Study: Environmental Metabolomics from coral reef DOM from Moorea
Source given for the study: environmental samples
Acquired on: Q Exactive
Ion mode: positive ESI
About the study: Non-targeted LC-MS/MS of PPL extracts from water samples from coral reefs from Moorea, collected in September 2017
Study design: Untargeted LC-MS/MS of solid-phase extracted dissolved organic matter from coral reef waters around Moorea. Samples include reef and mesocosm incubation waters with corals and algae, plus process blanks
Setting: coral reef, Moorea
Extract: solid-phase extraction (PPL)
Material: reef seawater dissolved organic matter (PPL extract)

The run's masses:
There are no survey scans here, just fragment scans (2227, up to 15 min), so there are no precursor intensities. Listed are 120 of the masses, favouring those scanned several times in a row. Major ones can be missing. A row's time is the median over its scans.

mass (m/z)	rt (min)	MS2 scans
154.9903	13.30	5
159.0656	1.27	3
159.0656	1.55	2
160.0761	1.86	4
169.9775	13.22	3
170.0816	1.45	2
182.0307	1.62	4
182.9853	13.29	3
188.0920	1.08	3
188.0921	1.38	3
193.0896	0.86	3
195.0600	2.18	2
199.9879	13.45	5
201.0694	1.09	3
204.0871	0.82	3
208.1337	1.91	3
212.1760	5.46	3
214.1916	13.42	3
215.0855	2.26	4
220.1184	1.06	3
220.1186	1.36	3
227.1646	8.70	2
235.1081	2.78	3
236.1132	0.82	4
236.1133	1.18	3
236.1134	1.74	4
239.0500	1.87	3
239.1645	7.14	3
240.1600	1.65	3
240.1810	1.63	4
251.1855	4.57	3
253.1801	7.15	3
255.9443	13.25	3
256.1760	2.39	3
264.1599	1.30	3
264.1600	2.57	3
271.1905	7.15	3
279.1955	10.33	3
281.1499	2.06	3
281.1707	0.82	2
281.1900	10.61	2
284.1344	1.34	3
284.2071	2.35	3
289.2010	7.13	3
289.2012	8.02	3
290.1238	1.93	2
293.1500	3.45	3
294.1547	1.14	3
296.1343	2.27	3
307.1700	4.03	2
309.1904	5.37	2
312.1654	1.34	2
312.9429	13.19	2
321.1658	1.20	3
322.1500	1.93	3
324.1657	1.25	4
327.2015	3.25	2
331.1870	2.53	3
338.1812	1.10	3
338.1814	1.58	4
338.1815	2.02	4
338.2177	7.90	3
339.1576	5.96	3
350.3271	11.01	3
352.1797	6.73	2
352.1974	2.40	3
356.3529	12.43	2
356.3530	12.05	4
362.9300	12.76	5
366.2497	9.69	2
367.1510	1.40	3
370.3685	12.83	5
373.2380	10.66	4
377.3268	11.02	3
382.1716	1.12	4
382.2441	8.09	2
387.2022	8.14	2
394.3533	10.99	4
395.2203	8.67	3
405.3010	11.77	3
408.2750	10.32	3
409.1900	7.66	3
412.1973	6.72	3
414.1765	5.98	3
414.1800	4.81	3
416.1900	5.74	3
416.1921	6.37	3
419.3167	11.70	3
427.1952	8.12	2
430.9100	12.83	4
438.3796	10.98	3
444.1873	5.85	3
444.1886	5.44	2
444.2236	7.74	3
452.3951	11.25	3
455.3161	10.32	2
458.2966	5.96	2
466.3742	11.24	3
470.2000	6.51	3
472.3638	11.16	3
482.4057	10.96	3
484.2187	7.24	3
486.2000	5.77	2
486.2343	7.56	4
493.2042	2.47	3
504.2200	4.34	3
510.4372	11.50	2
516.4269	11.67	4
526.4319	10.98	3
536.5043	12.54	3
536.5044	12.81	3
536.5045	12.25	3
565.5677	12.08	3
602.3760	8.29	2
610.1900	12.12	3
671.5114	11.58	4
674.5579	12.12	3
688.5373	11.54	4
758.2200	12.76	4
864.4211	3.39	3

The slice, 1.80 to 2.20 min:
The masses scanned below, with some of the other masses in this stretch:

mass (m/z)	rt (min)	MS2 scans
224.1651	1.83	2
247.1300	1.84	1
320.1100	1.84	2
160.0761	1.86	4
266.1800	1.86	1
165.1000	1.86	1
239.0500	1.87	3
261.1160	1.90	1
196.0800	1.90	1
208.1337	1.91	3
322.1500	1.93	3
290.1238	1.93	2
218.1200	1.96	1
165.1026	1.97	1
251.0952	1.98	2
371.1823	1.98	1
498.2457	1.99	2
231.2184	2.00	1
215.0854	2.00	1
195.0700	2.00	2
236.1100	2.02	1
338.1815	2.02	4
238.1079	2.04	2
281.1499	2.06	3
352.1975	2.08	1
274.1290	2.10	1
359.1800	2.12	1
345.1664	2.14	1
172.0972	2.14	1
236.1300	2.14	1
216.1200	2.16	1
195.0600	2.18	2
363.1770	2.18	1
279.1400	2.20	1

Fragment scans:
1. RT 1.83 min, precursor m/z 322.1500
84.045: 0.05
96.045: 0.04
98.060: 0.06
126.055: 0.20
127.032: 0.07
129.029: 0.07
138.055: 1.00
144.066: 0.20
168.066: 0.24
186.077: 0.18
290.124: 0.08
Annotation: Likely formula C13H23NO8 ([M+H]+, ion C13H24NO8+). Class: Organooxygen compounds.
Peak assignments:
290.124 = C12H20NO7+ (loss of CH4O)
186.077 = C8H12NO4+
168.066 = C8H10NO3+
144.066 = C6H10NO3+
138.055 = C7H8NO2+
126.055 = C6H8NO2+
98.060 = C5H8NO+
96.045 = C5H6NO+
84.045 = C4H6NO+

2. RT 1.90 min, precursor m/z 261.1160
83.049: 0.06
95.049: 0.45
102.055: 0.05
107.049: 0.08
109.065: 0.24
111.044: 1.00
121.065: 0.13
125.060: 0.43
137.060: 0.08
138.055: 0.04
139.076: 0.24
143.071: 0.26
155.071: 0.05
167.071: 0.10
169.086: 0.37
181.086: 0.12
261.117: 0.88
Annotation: Tentative formulas, best first: C12H21O4S+ 0.81. Assuming C12H21O4S+: peaks explained: 181.086 C10H13O3+, 169.086 C9H13O3+, 167.071 C9H11O3+, 155.071 C8H11O3+, 143.071 C7H11O3+, 139.076 C8H11O2+, 137.060 C8H9O2+, 125.060 C7H9O2+, 121.065 C8H9O+, 111.044 C6H7O2+, 109.065 C7H9O+, 107.049 C7H7O+, 95.049 C6H7O+, 83.049 C5H7O+. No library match.

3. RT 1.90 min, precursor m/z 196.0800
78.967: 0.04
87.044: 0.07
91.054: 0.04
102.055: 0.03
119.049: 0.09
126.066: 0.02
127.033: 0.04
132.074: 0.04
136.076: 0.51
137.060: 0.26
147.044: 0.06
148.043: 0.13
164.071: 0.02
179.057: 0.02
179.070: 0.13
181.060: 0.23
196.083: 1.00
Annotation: Low-mass fragments fit 136.076 C8H10NO+, 102.055 C4H8NO2+, 91.054 C7H7+, 87.044 C4H7O2+. No formula scored well. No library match.

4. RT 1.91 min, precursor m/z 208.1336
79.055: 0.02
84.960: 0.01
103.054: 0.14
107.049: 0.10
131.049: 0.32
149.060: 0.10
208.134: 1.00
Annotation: The ion is C12H18NO2+.
Peak assignments:
208.134 = C12H18NO2+ precursor
149.060 = C9H9O2+ (loss of C3H9N)
131.049 = C9H7O+
107.049 = C7H7O+
103.054 = C8H7+
79.055 = C6H7+

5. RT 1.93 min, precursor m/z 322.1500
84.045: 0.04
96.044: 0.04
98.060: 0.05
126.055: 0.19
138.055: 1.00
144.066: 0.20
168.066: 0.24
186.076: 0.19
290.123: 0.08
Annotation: Likely formula C13H23NO8 ([M+H]+, ion C13H24NO8+). Class: Organooxygen compounds.
Peak assignments:
290.123 = C12H20NO7+ (loss of CH4O)
186.076 = C8H12NO4+
168.066 = C8H10NO3+
144.066 = C6H10NO3+
138.055 = C7H8NO2+
126.055 = C6H8NO2+
98.060 = C5H8NO+
96.044 = C5H6NO+
84.045 = C4H6NO+

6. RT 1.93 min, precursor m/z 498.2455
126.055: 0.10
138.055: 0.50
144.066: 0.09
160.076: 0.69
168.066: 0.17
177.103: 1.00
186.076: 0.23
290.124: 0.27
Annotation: Tentative formulas, best first: C23H36N3O9+ 0.65. If right, neutral C23H35N3O9, [M+H]+. Assuming C23H36N3O9+: fragments: 290.124 C12H20NO7+, 186.076 C8H12NO4+, 177.103 C10H13N2O+, 168.066 C8H10NO3+, 160.076 C10H10NO+, 144.066 C6H10NO3+, 138.055 C7H8NO2+, 126.055 C6H8NO2+. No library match.

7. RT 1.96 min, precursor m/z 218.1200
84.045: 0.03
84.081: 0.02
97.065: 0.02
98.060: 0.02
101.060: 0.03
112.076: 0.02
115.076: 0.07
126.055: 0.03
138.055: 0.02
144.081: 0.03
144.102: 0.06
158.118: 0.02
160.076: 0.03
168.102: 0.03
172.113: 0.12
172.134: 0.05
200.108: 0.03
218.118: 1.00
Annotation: The ion is C13H16NO2+.
Peak assignments:
218.118 = C13H16NO2+ precursor
200.108 = C13H14NO+ (loss of H2O)
172.113 = C12H14N+ (loss of CH2O2)
168.102 = C9H14NO2+ (loss of C4H2)
160.076 = C10H10NO+ (loss of C3H6O)
144.081 = C10H10N+ (loss of C3H6O2)
138.055 = C7H8NO2+ (loss of C6H8)
126.055 = C6H8NO2+ (loss of C7H8)
115.076 = C6H11O2+
112.076 = C6H10NO+
101.060 = C5H9O2+
98.060 = C5H8NO+
97.065 = C6H9O+
84.081 = C5H10N+
84.045 = C4H6NO+

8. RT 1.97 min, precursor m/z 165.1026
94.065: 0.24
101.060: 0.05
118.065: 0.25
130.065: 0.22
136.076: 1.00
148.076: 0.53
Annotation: [M+H]+ of C9H12N2O, probably Kynuramine, NCCC(=O)c1ccccc1N. Class: Organooxygen compounds.
Ranked candidates for C9H12N2O [M+H]+:
80% Kynuramine, NCCC(=O)c1ccccc1N
20% other
Peak assignments:
148.076 = C9H10NO+ (loss of NH3)
136.076 = C8H10NO+ (loss of CH3N)
130.065 = C9H8N+ (loss of H2O + NH3)
118.065 = C8H8N+ (loss of CH5NO)
94.065 = C6H8N+ (piece *c1ccccc1N)

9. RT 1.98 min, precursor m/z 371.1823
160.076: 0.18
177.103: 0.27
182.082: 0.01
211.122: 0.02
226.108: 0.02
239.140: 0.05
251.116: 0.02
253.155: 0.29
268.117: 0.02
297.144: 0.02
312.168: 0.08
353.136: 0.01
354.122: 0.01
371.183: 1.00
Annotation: Best ion formula, uncertain: C17H27N2O7+. This scan alone may not settle the call.
Peak assignments:
371.183 = C17H27N2O7+ precursor
312.168 = C15H24N2O5+•
297.144 = C14H21N2O5+ (loss of C3H6O2)
253.155 = C13H21N2O3+
239.140 = C12H19N2O3+
226.108 = C11H16NO4+
182.082 = C9H12NO3+
177.103 = C10H13N2O+
160.076 = C10H10NO+

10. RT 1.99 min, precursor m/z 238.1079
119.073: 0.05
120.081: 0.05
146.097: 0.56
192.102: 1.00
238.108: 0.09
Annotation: Likely formula C12H15NO4 ([M+H]+, ion C12H16NO4+). Class: Carboxylic acids and derivatives.
Peak assignments:
238.108 = C12H16NO4+ precursor
192.102 = C11H14NO2+ (loss of CH2O2)
146.097 = C10H12N+ (loss of C2H4O4)
120.081 = C8H10N+

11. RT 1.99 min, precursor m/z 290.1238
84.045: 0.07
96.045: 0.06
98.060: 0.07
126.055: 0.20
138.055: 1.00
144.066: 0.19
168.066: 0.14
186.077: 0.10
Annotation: The ion is C12H20NO7+. Class: Organooxygen compounds.
Peak assignments:
186.077 = C8H12NO4+
168.066 = C8H10NO3+
144.066 = C6H10NO3+
138.055 = C7H8NO2+
126.055 = C6H8NO2+
98.060 = C5H8NO+
96.045 = C5H6NO+
84.045 = C4H6NO+

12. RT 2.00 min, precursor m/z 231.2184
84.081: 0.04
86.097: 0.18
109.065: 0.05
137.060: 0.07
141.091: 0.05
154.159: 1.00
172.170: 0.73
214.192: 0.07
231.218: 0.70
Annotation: Best ion formula, uncertain: C11H27N4O+.
Peak assignments:
231.218 = C11H27N4O+ precursor
214.192 = C11H24N3O+ (loss of NH3)
172.170 = C10H22NO+ (loss of CH5N3)
154.159 = C10H20N+ (loss of CH7N3O)
109.065 = C7H9O+
86.097 = C5H12N+
84.081 = C5H10N+

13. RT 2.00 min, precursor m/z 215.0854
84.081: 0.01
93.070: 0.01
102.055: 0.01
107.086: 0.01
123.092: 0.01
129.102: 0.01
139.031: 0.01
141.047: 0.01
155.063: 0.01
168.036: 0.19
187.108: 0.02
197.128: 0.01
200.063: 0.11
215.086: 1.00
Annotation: Low-mass fragments fit 123.092 C7H11N2+, 107.086 C8H11+, 84.081 C5H10N+. No formula scored well. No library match.

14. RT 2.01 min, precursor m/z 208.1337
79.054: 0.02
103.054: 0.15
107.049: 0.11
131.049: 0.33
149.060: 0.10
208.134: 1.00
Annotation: The ion is C12H18NO2+.
Peak assignments:
208.134 = C12H18NO2+ precursor
149.060 = C9H9O2+ (loss of C3H9N)
131.049 = C9H7O+
107.049 = C7H7O+
103.054 = C8H7+
79.054 = C6H7+

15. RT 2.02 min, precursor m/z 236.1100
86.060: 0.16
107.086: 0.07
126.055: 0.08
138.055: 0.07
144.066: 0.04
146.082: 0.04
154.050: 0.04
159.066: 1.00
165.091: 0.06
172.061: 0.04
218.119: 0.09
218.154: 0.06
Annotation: Low-mass fragments fit 107.086 C8H11+, 86.060 C4H8NO+. No formula scored well. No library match.

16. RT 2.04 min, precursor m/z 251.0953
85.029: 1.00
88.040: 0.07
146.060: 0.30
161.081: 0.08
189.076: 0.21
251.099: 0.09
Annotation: Low-mass fragments fit 161.081 C7H13O4+, 85.029 C4H5O2+. Tentative formulas, best first: C10H19O5S+ 0.18. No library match.

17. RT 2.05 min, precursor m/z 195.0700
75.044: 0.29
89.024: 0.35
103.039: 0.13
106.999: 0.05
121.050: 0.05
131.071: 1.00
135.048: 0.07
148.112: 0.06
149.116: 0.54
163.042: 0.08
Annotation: Low-mass fragments fit 131.071 C6H11O3+, 103.039 C4H7O3+, 89.024 C3H5O3+, 75.044 C3H7O2+. No formula scored well. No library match.

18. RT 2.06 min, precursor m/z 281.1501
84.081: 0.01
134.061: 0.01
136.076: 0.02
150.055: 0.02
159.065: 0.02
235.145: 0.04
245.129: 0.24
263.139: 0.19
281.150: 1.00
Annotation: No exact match. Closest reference: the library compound, CCCCNc1c(O)cccc1C(=O)O ([M+H]+ 210.1125), shifted by +71.0371 (+C3H5NO). (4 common, 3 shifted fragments) Likely C14H20N2O4, observed as [M+H]+. Treat the relationship as a lead only.
Peak assignments:
281.150 = C14H21N2O4+ precursor
263.139 = C14H19N2O3+ (loss of H2O)
245.129 = C14H17N2O2+ (loss of 2 H2O)
235.145 = C13H19N2O2+ (loss of CH2O2)
159.065 = C7H11O4+
150.055 = C8H8NO2+
134.061 = C8H8NO+

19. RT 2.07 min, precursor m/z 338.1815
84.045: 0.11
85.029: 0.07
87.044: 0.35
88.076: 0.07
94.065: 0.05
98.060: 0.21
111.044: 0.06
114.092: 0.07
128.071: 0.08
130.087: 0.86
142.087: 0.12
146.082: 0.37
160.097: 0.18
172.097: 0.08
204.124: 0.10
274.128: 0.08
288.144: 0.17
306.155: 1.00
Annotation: The ion is C14H28NO8+. Class: Organooxygen compounds.
Peak assignments:
306.155 = C13H24NO7+ (loss of CH4O)
288.144 = C13H22NO6+
274.128 = C12H20NO6+
204.124 = C9H18NO4+
172.097 = C8H14NO3+
160.097 = C7H14NO3+
146.082 = C6H12NO3+
142.087 = C7H12NO2+
130.087 = C6H12NO2+
128.071 = C6H10NO2+
114.092 = C6H12NO+
111.044 = C6H7O2+
98.060 = C5H8NO+
94.065 = C6H8N+
88.076 = C4H10NO+
87.044 = C4H7O2+
85.029 = C4H5O2+
84.045 = C4H6NO+

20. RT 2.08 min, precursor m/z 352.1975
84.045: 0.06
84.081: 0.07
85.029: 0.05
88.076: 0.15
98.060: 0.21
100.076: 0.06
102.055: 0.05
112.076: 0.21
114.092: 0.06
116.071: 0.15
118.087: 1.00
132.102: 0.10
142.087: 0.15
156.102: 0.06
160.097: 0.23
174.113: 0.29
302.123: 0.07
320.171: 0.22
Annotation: Likely formula C15H29NO8 ([M+H]+, ion C15H30NO8+). Class: Organooxygen compounds.
Peak assignments:
320.171 = C14H26NO7+ (loss of CH4O)
174.113 = C8H16NO3+
160.097 = C7H14NO3+
156.102 = C8H14NO2+
142.087 = C7H12NO2+
132.102 = C6H14NO2+
118.087 = C5H12NO2+
116.071 = C5H10NO2+
114.092 = C6H12NO+
112.076 = C6H10NO+
102.055 = C4H8NO2+
100.076 = C5H10NO+
98.060 = C5H8NO+
88.076 = C4H10NO+
85.029 = C4H5O2+
84.081 = C5H10N+
84.045 = C4H6NO+

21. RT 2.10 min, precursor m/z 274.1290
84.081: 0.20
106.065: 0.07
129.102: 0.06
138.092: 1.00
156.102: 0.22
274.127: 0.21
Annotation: Best ion formula, uncertain: C12H20NO6+. This scan alone may not settle the call.
Peak assignments:
274.127 = C12H20NO6+ precursor
156.102 = C8H14NO2+
138.092 = C8H12NO+
106.065 = C7H8N+
84.081 = C5H10N+

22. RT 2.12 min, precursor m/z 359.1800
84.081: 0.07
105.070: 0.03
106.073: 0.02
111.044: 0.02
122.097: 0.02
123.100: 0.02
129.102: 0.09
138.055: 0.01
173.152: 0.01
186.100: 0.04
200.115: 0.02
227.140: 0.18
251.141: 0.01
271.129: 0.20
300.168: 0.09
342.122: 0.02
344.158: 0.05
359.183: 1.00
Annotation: Low-mass fragments fit 138.055 C7H8NO2+, 129.102 C6H13N2O+, 122.097 C8H12N+, 111.044 C6H7O2+, 105.070 C8H9+, 84.081 C5H10N+. No formula scored well. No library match.

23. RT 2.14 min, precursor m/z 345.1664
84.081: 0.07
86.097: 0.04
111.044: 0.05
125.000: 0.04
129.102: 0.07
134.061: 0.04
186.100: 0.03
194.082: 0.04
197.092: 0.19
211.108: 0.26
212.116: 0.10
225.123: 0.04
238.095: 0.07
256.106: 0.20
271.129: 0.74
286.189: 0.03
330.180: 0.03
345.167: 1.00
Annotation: Likely formula C15H24N2O7 ([M+H]+, ion C15H25N2O7+). Class: Carboxylic acids and derivatives.
Peak assignments:
345.167 = C15H25N2O7+ precursor
271.129 = C12H19N2O5+ (loss of C3H6O2)
256.106 = C11H16N2O5+•
225.123 = C11H17N2O3+
212.116 = C10H16N2O3+•
211.108 = C10H15N2O3+
197.092 = C9H13N2O3+
194.082 = C10H12NO3+
134.061 = C8H8NO+
129.102 = C6H13N2O+
111.044 = C6H7O2+
86.097 = C5H12N+
84.081 = C5H10N+

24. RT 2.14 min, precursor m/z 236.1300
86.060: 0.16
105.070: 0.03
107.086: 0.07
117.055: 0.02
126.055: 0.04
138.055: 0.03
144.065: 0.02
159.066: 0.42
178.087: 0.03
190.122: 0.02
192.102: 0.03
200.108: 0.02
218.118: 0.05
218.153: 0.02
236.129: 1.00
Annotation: Likely formula C13H17NO3 ([M+H]+, ion C13H18NO3+).

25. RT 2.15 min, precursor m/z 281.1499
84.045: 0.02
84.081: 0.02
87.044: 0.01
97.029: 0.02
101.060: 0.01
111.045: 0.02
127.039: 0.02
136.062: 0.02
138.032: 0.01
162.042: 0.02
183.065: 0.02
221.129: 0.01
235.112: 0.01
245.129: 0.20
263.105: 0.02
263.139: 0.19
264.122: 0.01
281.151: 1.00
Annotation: The ion is C14H21N2O4+.
Ranked candidates for C14H20N2O4 [M+H]+:
15% NCCCC(NC(Cc1ccccc1)C(=O)O)C(=O)O
9% 2,5-bis(propylamino)terephthalic acid, CCCNc1cc(C(=O)O)c(NCCC)cc1C(=O)O
76% other
Peak assignments:
281.151 = C14H21N2O4+ precursor
263.139 = C14H19N2O3+ (loss of H2O)
245.129 = C14H17N2O2+ (loss of 2 H2O)
221.129 = C12H17N2O2+ (loss of C2H4O2)
183.065 = C9H11O4+ (loss of C5H10N2)
127.039 = C6H7O3+
111.045 = C6H7O2+
101.060 = C5H9O2+
97.029 = C5H5O2+
87.044 = C4H7O2+
84.081 = C5H10N+
84.045 = C4H6NO+

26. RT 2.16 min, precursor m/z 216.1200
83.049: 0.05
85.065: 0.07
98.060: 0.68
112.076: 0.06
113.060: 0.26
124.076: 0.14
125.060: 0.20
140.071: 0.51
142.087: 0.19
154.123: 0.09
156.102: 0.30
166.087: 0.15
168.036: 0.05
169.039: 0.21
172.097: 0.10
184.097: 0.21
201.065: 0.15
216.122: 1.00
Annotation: Low-mass fragments fit 140.071 C7H10NO2+. No formula scored well. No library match.

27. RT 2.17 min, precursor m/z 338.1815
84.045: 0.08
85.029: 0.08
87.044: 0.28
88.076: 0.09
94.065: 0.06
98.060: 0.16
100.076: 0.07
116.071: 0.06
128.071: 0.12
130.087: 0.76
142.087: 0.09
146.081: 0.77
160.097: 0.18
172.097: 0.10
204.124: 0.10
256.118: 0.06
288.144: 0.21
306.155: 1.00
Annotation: The ion is C14H28NO8+. Class: Organooxygen compounds.
Peak assignments:
306.155 = C13H24NO7+ (loss of CH4O)
288.144 = C13H22NO6+
256.118 = C12H18NO5+
204.124 = C9H18NO4+
172.097 = C8H14NO3+
160.097 = C7H14NO3+
146.081 = C6H12NO3+
142.087 = C7H12NO2+
130.087 = C6H12NO2+
128.071 = C6H10NO2+
116.071 = C5H10NO2+
100.076 = C5H10NO+
98.060 = C5H8NO+
94.065 = C6H8N+
88.076 = C4H10NO+
87.044 = C4H7O2+
85.029 = C4H5O2+
84.045 = C4H6NO+

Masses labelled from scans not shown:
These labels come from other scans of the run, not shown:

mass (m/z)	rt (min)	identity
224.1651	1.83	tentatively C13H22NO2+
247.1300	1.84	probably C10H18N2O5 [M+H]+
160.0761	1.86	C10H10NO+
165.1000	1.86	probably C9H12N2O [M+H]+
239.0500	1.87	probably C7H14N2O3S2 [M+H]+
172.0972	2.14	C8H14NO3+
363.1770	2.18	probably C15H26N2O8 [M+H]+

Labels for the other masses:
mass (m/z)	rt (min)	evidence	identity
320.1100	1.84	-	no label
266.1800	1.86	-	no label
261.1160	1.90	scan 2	no label
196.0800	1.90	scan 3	no label
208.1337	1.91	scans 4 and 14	C12H18NO2+
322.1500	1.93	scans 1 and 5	probably C13H23NO8 [M+H]+
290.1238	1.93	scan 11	C12H20NO7+
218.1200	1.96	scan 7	C13H16NO2+
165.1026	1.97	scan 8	likely Kynuramine, C9H12N2O [M+H]+
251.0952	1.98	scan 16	no label
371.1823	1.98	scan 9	tentatively C17H27N2O7+
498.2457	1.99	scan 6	no label
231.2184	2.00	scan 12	tentatively C11H27N4O+
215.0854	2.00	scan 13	no label
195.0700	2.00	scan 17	no label
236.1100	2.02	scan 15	no label
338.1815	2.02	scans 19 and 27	C14H28NO8+
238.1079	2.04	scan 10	probably C12H15NO4 [M+H]+
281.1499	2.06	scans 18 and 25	probably C14H20N2O4 [M+H]+
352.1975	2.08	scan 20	probably C15H29NO8 [M+H]+
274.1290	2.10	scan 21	tentatively C12H20NO6+
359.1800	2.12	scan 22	no label
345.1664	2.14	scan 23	probably C15H24N2O7 [M+H]+
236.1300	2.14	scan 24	probably C13H17NO3 [M+H]+
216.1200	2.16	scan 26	no label
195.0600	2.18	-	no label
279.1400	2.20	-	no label